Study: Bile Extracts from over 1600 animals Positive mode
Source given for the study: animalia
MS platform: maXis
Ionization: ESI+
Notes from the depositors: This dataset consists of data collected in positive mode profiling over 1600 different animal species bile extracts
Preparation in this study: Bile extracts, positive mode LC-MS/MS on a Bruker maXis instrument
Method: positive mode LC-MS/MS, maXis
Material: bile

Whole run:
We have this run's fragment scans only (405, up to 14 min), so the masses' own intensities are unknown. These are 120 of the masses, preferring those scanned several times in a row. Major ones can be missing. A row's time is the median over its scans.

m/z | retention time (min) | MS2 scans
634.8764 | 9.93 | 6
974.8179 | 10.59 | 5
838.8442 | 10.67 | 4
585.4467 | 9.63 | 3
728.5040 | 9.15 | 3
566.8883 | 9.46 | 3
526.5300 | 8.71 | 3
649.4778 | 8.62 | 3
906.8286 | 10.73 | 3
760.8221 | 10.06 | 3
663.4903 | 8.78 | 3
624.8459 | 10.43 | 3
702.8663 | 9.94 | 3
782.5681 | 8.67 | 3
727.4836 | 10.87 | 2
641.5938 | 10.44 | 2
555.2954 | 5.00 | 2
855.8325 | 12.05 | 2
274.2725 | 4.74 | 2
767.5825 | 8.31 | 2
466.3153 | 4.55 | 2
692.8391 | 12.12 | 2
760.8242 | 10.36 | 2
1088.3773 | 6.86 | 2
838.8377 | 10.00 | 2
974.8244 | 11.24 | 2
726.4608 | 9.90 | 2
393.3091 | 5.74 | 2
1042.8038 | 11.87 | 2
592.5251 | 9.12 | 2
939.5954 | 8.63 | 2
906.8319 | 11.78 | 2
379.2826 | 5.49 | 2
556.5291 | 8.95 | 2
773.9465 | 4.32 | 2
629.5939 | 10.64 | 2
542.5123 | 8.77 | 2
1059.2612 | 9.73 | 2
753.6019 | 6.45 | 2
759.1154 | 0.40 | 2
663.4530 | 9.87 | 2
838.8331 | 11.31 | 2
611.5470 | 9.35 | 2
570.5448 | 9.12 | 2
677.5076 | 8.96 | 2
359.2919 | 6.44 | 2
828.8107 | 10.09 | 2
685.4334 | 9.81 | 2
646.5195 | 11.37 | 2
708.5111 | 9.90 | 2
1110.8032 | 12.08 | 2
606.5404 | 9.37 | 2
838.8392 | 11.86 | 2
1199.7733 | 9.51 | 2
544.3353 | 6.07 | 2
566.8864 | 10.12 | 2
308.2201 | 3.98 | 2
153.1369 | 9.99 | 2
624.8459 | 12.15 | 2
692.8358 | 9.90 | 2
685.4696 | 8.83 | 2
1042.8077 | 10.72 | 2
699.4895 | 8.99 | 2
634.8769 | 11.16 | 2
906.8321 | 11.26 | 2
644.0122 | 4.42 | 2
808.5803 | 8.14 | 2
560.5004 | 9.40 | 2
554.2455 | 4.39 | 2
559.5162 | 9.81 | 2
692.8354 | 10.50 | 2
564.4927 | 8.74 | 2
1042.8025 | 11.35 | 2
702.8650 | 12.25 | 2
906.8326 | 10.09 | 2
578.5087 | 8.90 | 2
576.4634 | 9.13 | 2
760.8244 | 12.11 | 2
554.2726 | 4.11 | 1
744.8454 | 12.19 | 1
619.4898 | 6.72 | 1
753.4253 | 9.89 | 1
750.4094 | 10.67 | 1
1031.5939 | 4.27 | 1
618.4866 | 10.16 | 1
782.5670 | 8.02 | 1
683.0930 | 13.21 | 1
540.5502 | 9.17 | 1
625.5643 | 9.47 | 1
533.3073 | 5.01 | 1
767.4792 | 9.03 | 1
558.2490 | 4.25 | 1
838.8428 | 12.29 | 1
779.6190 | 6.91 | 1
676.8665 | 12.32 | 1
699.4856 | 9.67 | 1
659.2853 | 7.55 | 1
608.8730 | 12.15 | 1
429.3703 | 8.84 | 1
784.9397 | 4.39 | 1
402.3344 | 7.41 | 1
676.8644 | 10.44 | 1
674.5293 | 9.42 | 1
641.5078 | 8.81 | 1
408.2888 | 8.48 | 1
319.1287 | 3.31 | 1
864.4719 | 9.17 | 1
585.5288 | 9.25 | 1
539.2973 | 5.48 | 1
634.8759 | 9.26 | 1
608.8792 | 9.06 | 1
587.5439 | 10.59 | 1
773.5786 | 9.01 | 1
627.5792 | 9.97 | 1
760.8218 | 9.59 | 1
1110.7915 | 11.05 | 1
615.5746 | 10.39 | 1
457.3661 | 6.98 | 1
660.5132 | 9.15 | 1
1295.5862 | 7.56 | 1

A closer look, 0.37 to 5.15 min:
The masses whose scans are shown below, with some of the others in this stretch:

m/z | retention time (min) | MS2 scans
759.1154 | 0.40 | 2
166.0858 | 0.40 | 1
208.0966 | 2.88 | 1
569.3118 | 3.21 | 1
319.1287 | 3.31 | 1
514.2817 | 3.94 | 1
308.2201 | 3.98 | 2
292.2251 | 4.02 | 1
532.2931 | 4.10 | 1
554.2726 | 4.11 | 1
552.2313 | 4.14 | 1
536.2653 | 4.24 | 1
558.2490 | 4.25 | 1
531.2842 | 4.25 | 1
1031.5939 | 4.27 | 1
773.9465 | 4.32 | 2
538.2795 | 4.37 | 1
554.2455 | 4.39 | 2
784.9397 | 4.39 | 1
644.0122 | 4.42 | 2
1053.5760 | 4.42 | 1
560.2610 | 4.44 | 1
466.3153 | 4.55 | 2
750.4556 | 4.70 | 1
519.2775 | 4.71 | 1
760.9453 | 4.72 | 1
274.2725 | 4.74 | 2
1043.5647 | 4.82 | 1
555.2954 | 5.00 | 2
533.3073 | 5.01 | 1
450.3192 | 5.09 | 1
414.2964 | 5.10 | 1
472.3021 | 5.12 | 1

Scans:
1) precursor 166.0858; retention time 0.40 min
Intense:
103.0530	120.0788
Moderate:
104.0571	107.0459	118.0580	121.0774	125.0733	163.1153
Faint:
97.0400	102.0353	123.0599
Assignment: Ion formula probably C9H12NO2+. This scan alone may not settle the call.

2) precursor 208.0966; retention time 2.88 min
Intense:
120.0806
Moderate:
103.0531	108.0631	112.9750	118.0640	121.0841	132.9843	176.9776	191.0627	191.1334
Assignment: Likely N-acetylphenylalanine, CC(=O)NC(Cc1ccccc1)C(=O)O (C11H13NO3, [M+H]+). Confidence 0.77. Likely class: Carboxylic acids and derivatives. This scan alone may not settle the call.
Assigned peaks:
  m/z 103.0531 C8H7+
  m/z 118.0640 C8H8N+ (C3H6O3 lost)
  m/z 120.0806 C8H10N+ phenylalanine immonium
Possible structures for C11H13NO3 [M+H]+ (probability):
  N-acetylphenylalanine, CC(=O)NC(Cc1ccccc1)C(=O)O 0.77
  none of these 0.23

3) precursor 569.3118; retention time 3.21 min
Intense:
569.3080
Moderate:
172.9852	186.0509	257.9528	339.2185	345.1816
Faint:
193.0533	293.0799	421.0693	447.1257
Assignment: Ion formula probably C24H50NaO13+. This ion alone may not settle the call.

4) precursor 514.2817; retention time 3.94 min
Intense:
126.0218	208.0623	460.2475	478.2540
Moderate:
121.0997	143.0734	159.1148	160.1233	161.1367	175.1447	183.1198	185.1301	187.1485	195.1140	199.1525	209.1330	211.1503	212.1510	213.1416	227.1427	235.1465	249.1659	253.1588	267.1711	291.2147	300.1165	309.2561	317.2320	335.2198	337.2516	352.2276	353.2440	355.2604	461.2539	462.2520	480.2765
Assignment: Likely formula C26H43NO7S ([M+H]+, ion C26H44NO7S+). Confidence 0.82. Likely class: Steroids and steroid derivatives.
Assigned peaks:
  m/z 121.0997 C9H13+
  m/z 126.0218 C2H8NO3S+
  m/z 161.1367 C9H21S+
  m/z 183.1198 C11H19S+
  m/z 187.1485 C14H19+
  m/z 199.1525 C12H23S+
  m/z 208.0623 C7H14NO4S+
  m/z 209.1330 C16H17+
  m/z 211.1503 C13H23S+
  m/z 227.1427 C16H19O+
  m/z 235.1465 C18H19+
  m/z 249.1659 C16H25S+
  m/z 253.1588 C18H21O+
  m/z 309.2561 C23H33+
  m/z 335.2198 C20H31O4+
  m/z 337.2516 C24H33O+
  m/z 353.2440 C24H33O2+
  m/z 355.2604 C24H35O2+
  m/z 462.2520 C22H40NO7S+ (C4H4 lost)
Possible structures for C26H43NO7S [M+H]+ (probability):
  7-oxo-taurodeoxycholate, CC(CCC(=O)NCCS(=O)(=O)O)C1CCC2C3C(=O)CC4CC(O)CCC4(C)C3CC(O)C12C 0.18
  CC(CCC(=O)NCCS(=O)(=O)O)C1CCC2C3C(=O)C(O)C4CC(O)CCC4(C)C3CCC12C (in silico) 0.03
  none of these 0.79

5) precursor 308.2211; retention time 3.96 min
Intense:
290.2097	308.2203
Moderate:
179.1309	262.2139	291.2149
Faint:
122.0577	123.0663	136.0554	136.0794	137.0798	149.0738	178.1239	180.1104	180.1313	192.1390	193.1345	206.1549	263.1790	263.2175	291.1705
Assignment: Likely formula C18H29NO3 ([M+H]+, ion C18H30NO3+). This scan alone may not settle the call. Confidence 0.71.
Assigned peaks:
  m/z 262.2139 C17H28NO+ (CH2O2 lost)
  m/z 290.2097 C18H28NO2+ (H2O lost)
  m/z 308.2203 C18H30NO3+ precursor
Possible structures for C18H29NO3 [M+H]+ (probability):
  O=C(O)CC1(CN2CC3(CCCCC3)CC2=O)CCCCC1 0.25
  none of these 0.75

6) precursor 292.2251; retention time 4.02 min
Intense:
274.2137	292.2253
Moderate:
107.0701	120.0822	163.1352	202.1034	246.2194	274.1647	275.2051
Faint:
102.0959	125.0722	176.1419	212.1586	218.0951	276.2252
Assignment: Likely formula C18H29NO2 ([M+H]+, ion C18H30NO2+). This scan alone may not settle the call. Confidence 0.79.
Assigned peaks:
  m/z 120.0822 C8H10N+
  m/z 176.1419 C12H18N+
  m/z 246.2194 C17H28N+ (CH2O2 lost)
  m/z 274.2137 C18H28NO+ (H2O lost)
  m/z 292.2253 C18H30NO2+ precursor

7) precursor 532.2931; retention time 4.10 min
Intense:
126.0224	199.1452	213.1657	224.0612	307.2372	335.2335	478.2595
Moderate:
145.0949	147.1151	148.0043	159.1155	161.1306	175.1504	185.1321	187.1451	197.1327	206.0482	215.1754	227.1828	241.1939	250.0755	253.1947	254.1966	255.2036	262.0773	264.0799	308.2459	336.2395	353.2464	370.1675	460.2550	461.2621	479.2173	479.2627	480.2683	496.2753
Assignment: Likely formula C26H45NO8S ([M+H]+, ion C26H46NO8S+). Confidence 0.89.
Assigned peaks:
  m/z 126.0224 C2H8NO3S+
  m/z 147.1151 C11H15+
  m/z 159.1155 C12H15+
  m/z 175.1504 C10H23S+
  m/z 185.1321 C14H17+
  m/z 197.1327 C15H17+
  m/z 206.0482 C7H12NO4S+
  m/z 213.1657 C13H25S+
  m/z 227.1828 C14H27S+
  m/z 241.1939 C18H25+
  m/z 250.0755 C9H16NO5S+
  m/z 253.1947 C19H25+
  m/z 335.2335 C24H31O+
  m/z 353.2464 C24H33O2+
  m/z 370.1675 C18H28NO5S+
  m/z 460.2550 C26H38NO4S+
  m/z 478.2595 C26H40NO5S+ (3 H2O lost)
  m/z 496.2753 C26H42NO6S+ (2 H2O lost)
Possible structures for C26H45NO8S [M+H]+ (probability):
  CC(CC(O)C(=O)NCCS(=O)(=O)O)C1CCC2C3C(O)CC4CC(O)CCC4(C)C3CC(O)C12C 0.45
  CC(CC(O)C(=O)NCCS(=O)(=O)O)C1CC(O)C2C3C(O)CC4CC(O)CCC4(C)C3CCC12C 0.07
  none of these 0.48

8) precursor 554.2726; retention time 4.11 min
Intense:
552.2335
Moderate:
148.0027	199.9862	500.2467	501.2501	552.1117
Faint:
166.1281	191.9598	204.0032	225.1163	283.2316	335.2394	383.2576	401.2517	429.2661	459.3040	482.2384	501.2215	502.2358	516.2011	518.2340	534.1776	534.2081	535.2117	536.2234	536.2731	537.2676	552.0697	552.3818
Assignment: Comes out with scan 7, and the two masses fit one molecule, C26H45NO8S, as [M+H]+ there and [M+Na]+ here. So this ion is probably C26H45NNaO8S+.

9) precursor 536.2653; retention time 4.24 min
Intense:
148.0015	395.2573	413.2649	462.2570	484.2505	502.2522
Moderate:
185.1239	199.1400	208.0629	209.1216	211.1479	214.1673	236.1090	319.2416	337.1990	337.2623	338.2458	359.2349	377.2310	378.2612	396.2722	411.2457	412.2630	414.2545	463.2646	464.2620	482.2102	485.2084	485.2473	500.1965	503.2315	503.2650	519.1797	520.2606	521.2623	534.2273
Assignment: Ion formula probably C26H43NNaO7S+. Confidence 0.80. Likely class: Steroids and steroid derivatives.
Assigned peaks:
  m/z 208.0629 C7H14NO4S+
  m/z 209.1216 C9H21O3S+
  m/z 414.2545 C18H40NO7S+

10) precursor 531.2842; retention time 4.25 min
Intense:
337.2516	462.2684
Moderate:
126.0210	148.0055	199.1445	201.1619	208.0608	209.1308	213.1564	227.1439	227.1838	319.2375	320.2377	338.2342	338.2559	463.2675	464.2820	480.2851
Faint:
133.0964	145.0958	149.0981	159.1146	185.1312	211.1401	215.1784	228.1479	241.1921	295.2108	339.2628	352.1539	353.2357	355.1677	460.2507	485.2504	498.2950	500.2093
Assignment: Ion formula probably C26H44NO8S+. What was isolated is the M+1 isotope of that ion. Confidence 0.51.

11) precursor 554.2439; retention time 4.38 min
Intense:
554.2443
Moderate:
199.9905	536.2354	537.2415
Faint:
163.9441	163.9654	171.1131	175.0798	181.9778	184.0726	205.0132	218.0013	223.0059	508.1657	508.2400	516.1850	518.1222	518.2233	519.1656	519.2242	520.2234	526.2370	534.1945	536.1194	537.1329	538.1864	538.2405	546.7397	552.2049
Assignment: Ion formula probably C29H36N3O8+. This scan alone may not settle the call. Confidence 0.74.
Assigned peaks:
  m/z 508.2400 C28H34N3O6+ (CH2O2 lost)
  m/z 518.2233 C29H32N3O6+ (2 H2O lost)
  m/z 536.2354 C29H34N3O7+ (H2O lost)
  m/z 554.2443 C29H36N3O8+ precursor

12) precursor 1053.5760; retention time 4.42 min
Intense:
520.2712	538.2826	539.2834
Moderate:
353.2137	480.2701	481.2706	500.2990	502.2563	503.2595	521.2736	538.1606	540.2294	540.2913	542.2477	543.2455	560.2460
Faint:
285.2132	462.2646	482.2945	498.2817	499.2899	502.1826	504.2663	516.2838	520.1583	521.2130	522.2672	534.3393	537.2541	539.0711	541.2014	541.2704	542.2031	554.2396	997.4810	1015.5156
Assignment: Ion formula C52H90N2NaO14S2+; adduct and structure open. Some main peaks are unassigned, so the spectrum may be mixed.

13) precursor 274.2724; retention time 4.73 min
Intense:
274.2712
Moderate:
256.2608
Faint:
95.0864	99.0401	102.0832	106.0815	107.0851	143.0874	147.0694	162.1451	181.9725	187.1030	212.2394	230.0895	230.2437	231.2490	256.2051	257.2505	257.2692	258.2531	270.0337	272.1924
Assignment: Likely formula C16H35NO2 ([M+H]+, ion C16H36NO2+). Confidence 0.81.
Assigned peaks:
  m/z 256.2608 C16H34NO+ (H2O lost)
  m/z 274.2712 C16H36NO2+ precursor
Possible structures (probability):
  Palmitic acid, CCCCCCCCCCCCCCCC(=O)O as [M+NH4]+ 0.10
  Lauryldiethanolamine, CCCCCCCCCCCCN(CCO)CCO as [M+H]+ 0.04
  none of these 0.86

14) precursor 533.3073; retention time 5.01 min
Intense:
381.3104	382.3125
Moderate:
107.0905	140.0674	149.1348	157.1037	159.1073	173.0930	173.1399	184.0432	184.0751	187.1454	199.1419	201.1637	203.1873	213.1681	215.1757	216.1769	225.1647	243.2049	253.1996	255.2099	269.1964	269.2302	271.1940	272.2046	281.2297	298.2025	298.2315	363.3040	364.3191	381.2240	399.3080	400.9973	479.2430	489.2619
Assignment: Ion formula C27H49O8S+; adduct and structure open. This scan alone may not settle the call.

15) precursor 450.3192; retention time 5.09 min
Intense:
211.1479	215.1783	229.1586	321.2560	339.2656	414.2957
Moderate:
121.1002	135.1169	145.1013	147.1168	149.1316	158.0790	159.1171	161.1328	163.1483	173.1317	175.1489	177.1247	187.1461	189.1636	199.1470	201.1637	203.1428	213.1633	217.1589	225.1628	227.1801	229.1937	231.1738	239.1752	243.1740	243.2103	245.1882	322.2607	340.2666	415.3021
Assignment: Likely Glycoursodeoxycholic acid, CC(CCC(=O)NCC(=O)O)C1CCC2C3C(O)CC4CC(O)CCC4(C)C3CCC12C (C26H43NO5, [M+H]+). Confidence 0.82. Likely class: Steroids and steroid derivatives.
Assigned peaks:
  m/z 121.1002 C9H13+
  m/z 135.1169 C10H15+
  m/z 145.1013 C11H13+
  m/z 147.1168 C11H15+
  m/z 149.1316 C11H17+
  m/z 159.1171 C12H15+
  m/z 161.1328 C12H17+
  m/z 163.1483 C12H19+
  m/z 173.1317 C13H17+
  m/z 175.1489 C13H19+
  m/z 187.1461 C14H19+
  m/z 189.1636 C14H21+
  m/z 199.1470 C15H19+
  m/z 201.1637 C15H21+
  m/z 203.1428 C14H19O+
  m/z 211.1479 C16H19+
  m/z 213.1633 C16H21+
  m/z 215.1783 C16H23+
  m/z 217.1589 C15H21O+
  m/z 225.1628 C17H21+
  m/z 227.1801 C17H23+
  m/z 229.1586 C16H21O+
  m/z 229.1937 C17H25+
  m/z 231.1738 C16H23O+
  m/z 243.1740 C17H23O+
  m/z 243.2103 C18H27+
  m/z 245.1882 C17H25O+
  m/z 321.2560 C24H33+
  m/z 339.2656 C24H35O+
  m/z 414.2957 C26H40NO3+ (2 H2O lost)
Possible structures for C26H43NO5 [M+H]+ (probability):
  Glycoursodeoxycholic acid, CC(CCC(=O)NCC(=O)O)C1CCC2C3C(O)CC4CC(O)CCC4(C)C3CCC12C 0.82
  glycodeoxycholic acid, CC(CCC(=O)NCC(=O)O)C1CCC2C3CCC4CC(O)CCC4(C)C3CC(O)C12C 0.03
  none of these 0.15

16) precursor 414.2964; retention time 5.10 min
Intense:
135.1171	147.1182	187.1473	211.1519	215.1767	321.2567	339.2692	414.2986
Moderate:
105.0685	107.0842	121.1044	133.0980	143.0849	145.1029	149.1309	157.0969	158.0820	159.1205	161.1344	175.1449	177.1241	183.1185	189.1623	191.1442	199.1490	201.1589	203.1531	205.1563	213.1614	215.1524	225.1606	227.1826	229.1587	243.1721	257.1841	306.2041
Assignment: Appears at about the same time as scan 15, and together they fit one molecule, C26H43NO5, as [M+H]+ there and [M+H-2H2O]+ here. That would make the ion C26H40NO3+.
Assigned peaks:
  m/z 105.0685 C8H9+
  m/z 107.0842 C8H11+
  m/z 135.1171 C10H15+
  m/z 143.0849 C11H11+
  m/z 149.1309 C11H17+
  m/z 158.0820 C7H12NO3+
  m/z 187.1473 C14H19+
  m/z 189.1623 C14H21+
  m/z 191.1442 C13H19O+
  m/z 199.1490 C15H19+
  m/z 213.1614 C16H21+
  m/z 229.1587 C16H21O+
  m/z 243.1721 C17H23O+
  m/z 306.2041 C18H28NO3+
  m/z 321.2567 C24H33+ (C2H7NO3 lost)
  m/z 339.2692 C24H35O+ (C2H5NO2 lost)
  m/z 414.2986 C26H40NO3+ precursor

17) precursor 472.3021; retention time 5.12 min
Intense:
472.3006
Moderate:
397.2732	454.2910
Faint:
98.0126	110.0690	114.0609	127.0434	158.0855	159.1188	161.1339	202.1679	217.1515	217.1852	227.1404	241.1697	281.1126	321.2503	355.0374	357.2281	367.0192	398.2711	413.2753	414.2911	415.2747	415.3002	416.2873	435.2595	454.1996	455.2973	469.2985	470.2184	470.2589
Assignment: Appears at about the same time as scan 15, and together they fit one molecule, C26H43NO5, as [M+H]+ there and [M+Na]+ here. Going by this scan only: Tentatively glycodeoxycholic acid, CC(CCC(=O)NCC(=O)O)C1CCC2C3CCC4CC(O)CCC4(C)C3CC(O)C12C or a related isomer (C26H43NO5, [M+Na]+). Confidence 0.58. Likely class: Steroids and steroid derivatives.
Assigned peaks:
  m/z 227.1404 C14H20NaO+
  m/z 398.2711 C25H36NO3+
  m/z 454.2910 C26H41NNaO4+ (H2O lost)
  m/z 472.3006 C26H43NNaO5+ precursor
Possible structures for C26H43NO5 [M+Na]+ (probability):
  glycodeoxycholic acid, CC(CCC(=O)NCC(=O)O)C1CCC2C3CCC4CC(O)CCC4(C)C3CC(O)C12C 0.28
  CC(=O)NC1CCC2(C)C(C1)CC(O)C1C2CC(O)C2(C)C(C(C)CCC(=O)O)CCC12 0.05
  CNC(=O)OC1CCC2(C)C(CCC3C2CC(O)C2(C)C(C(C)CCC(=O)O)CCC32)C1 0.04
  Glycohyodeoxycholic acid, CC(CCC(=O)NCC(=O)O)C1CCC2C3CC(O)C4CC(O)CCC4(C)C3CCC12C 0.03
  none of these 0.60

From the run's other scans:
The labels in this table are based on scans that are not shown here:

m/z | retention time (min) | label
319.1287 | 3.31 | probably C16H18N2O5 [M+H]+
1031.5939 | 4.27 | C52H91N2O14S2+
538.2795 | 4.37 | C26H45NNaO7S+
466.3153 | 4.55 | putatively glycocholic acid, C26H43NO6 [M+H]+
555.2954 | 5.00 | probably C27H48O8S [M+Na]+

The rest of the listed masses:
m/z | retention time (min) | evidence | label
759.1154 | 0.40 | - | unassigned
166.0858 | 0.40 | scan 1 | tentatively C9H12NO2+
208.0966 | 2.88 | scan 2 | likely N-acetylphenylalanine, C11H13NO3 [M+H]+
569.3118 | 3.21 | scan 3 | tentatively C24H50NaO13+
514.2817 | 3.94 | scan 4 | probably C26H43NO7S [M+H]+
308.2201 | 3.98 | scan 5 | probably C18H29NO3 [M+H]+
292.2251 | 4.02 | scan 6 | probably C18H29NO2 [M+H]+
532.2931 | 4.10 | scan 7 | probably C26H45NO8S [M+H]+
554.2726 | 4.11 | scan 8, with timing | probably [M+Na]+ of the molecule that gives 532.2931 (C26H45NO8S)
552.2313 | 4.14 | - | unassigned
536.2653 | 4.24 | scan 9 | tentatively C26H43NNaO7S+
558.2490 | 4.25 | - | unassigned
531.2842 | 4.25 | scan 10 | perhaps an isotope peak of C26H44NO8S+
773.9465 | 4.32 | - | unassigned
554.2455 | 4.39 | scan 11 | tentatively C29H36N3O8+
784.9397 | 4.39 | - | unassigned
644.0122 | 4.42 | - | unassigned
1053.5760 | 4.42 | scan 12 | probably C52H90N2NaO14S2+ (the spectrum may be mixed)
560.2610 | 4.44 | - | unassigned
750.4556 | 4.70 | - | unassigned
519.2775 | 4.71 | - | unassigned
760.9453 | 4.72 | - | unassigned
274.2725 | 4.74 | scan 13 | probably C16H35NO2 [M+H]+
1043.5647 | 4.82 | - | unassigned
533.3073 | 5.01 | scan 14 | probably C27H49O8S+
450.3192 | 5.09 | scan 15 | likely Glycoursodeoxycholic acid, C26H43NO5 [M+H]+
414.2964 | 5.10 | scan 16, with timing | probably [M+H-2H2O]+ of the molecule that gives 450.3192 (likely Glycoursodeoxycholic acid)
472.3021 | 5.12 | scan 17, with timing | tentatively glycodeoxycholic acid or an isomer, C26H43NO5 [M+Na]+, though it may just be [M+Na]+ of the molecule that gives 450.3192 (likely Glycoursodeoxycholic acid)

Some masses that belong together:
- At 4.10 min, 2 masses probably come from one molecule, C26H45NO8S: 532.2931 [M+H]+ and 554.2726 [M+Na]+.
- At 5.09 min, 2 masses probably come from one molecule, likely Glycoursodeoxycholic acid (C26H43NO5): 450.3192 [M+H]+ and 414.2964 [M+H-2H2O]+.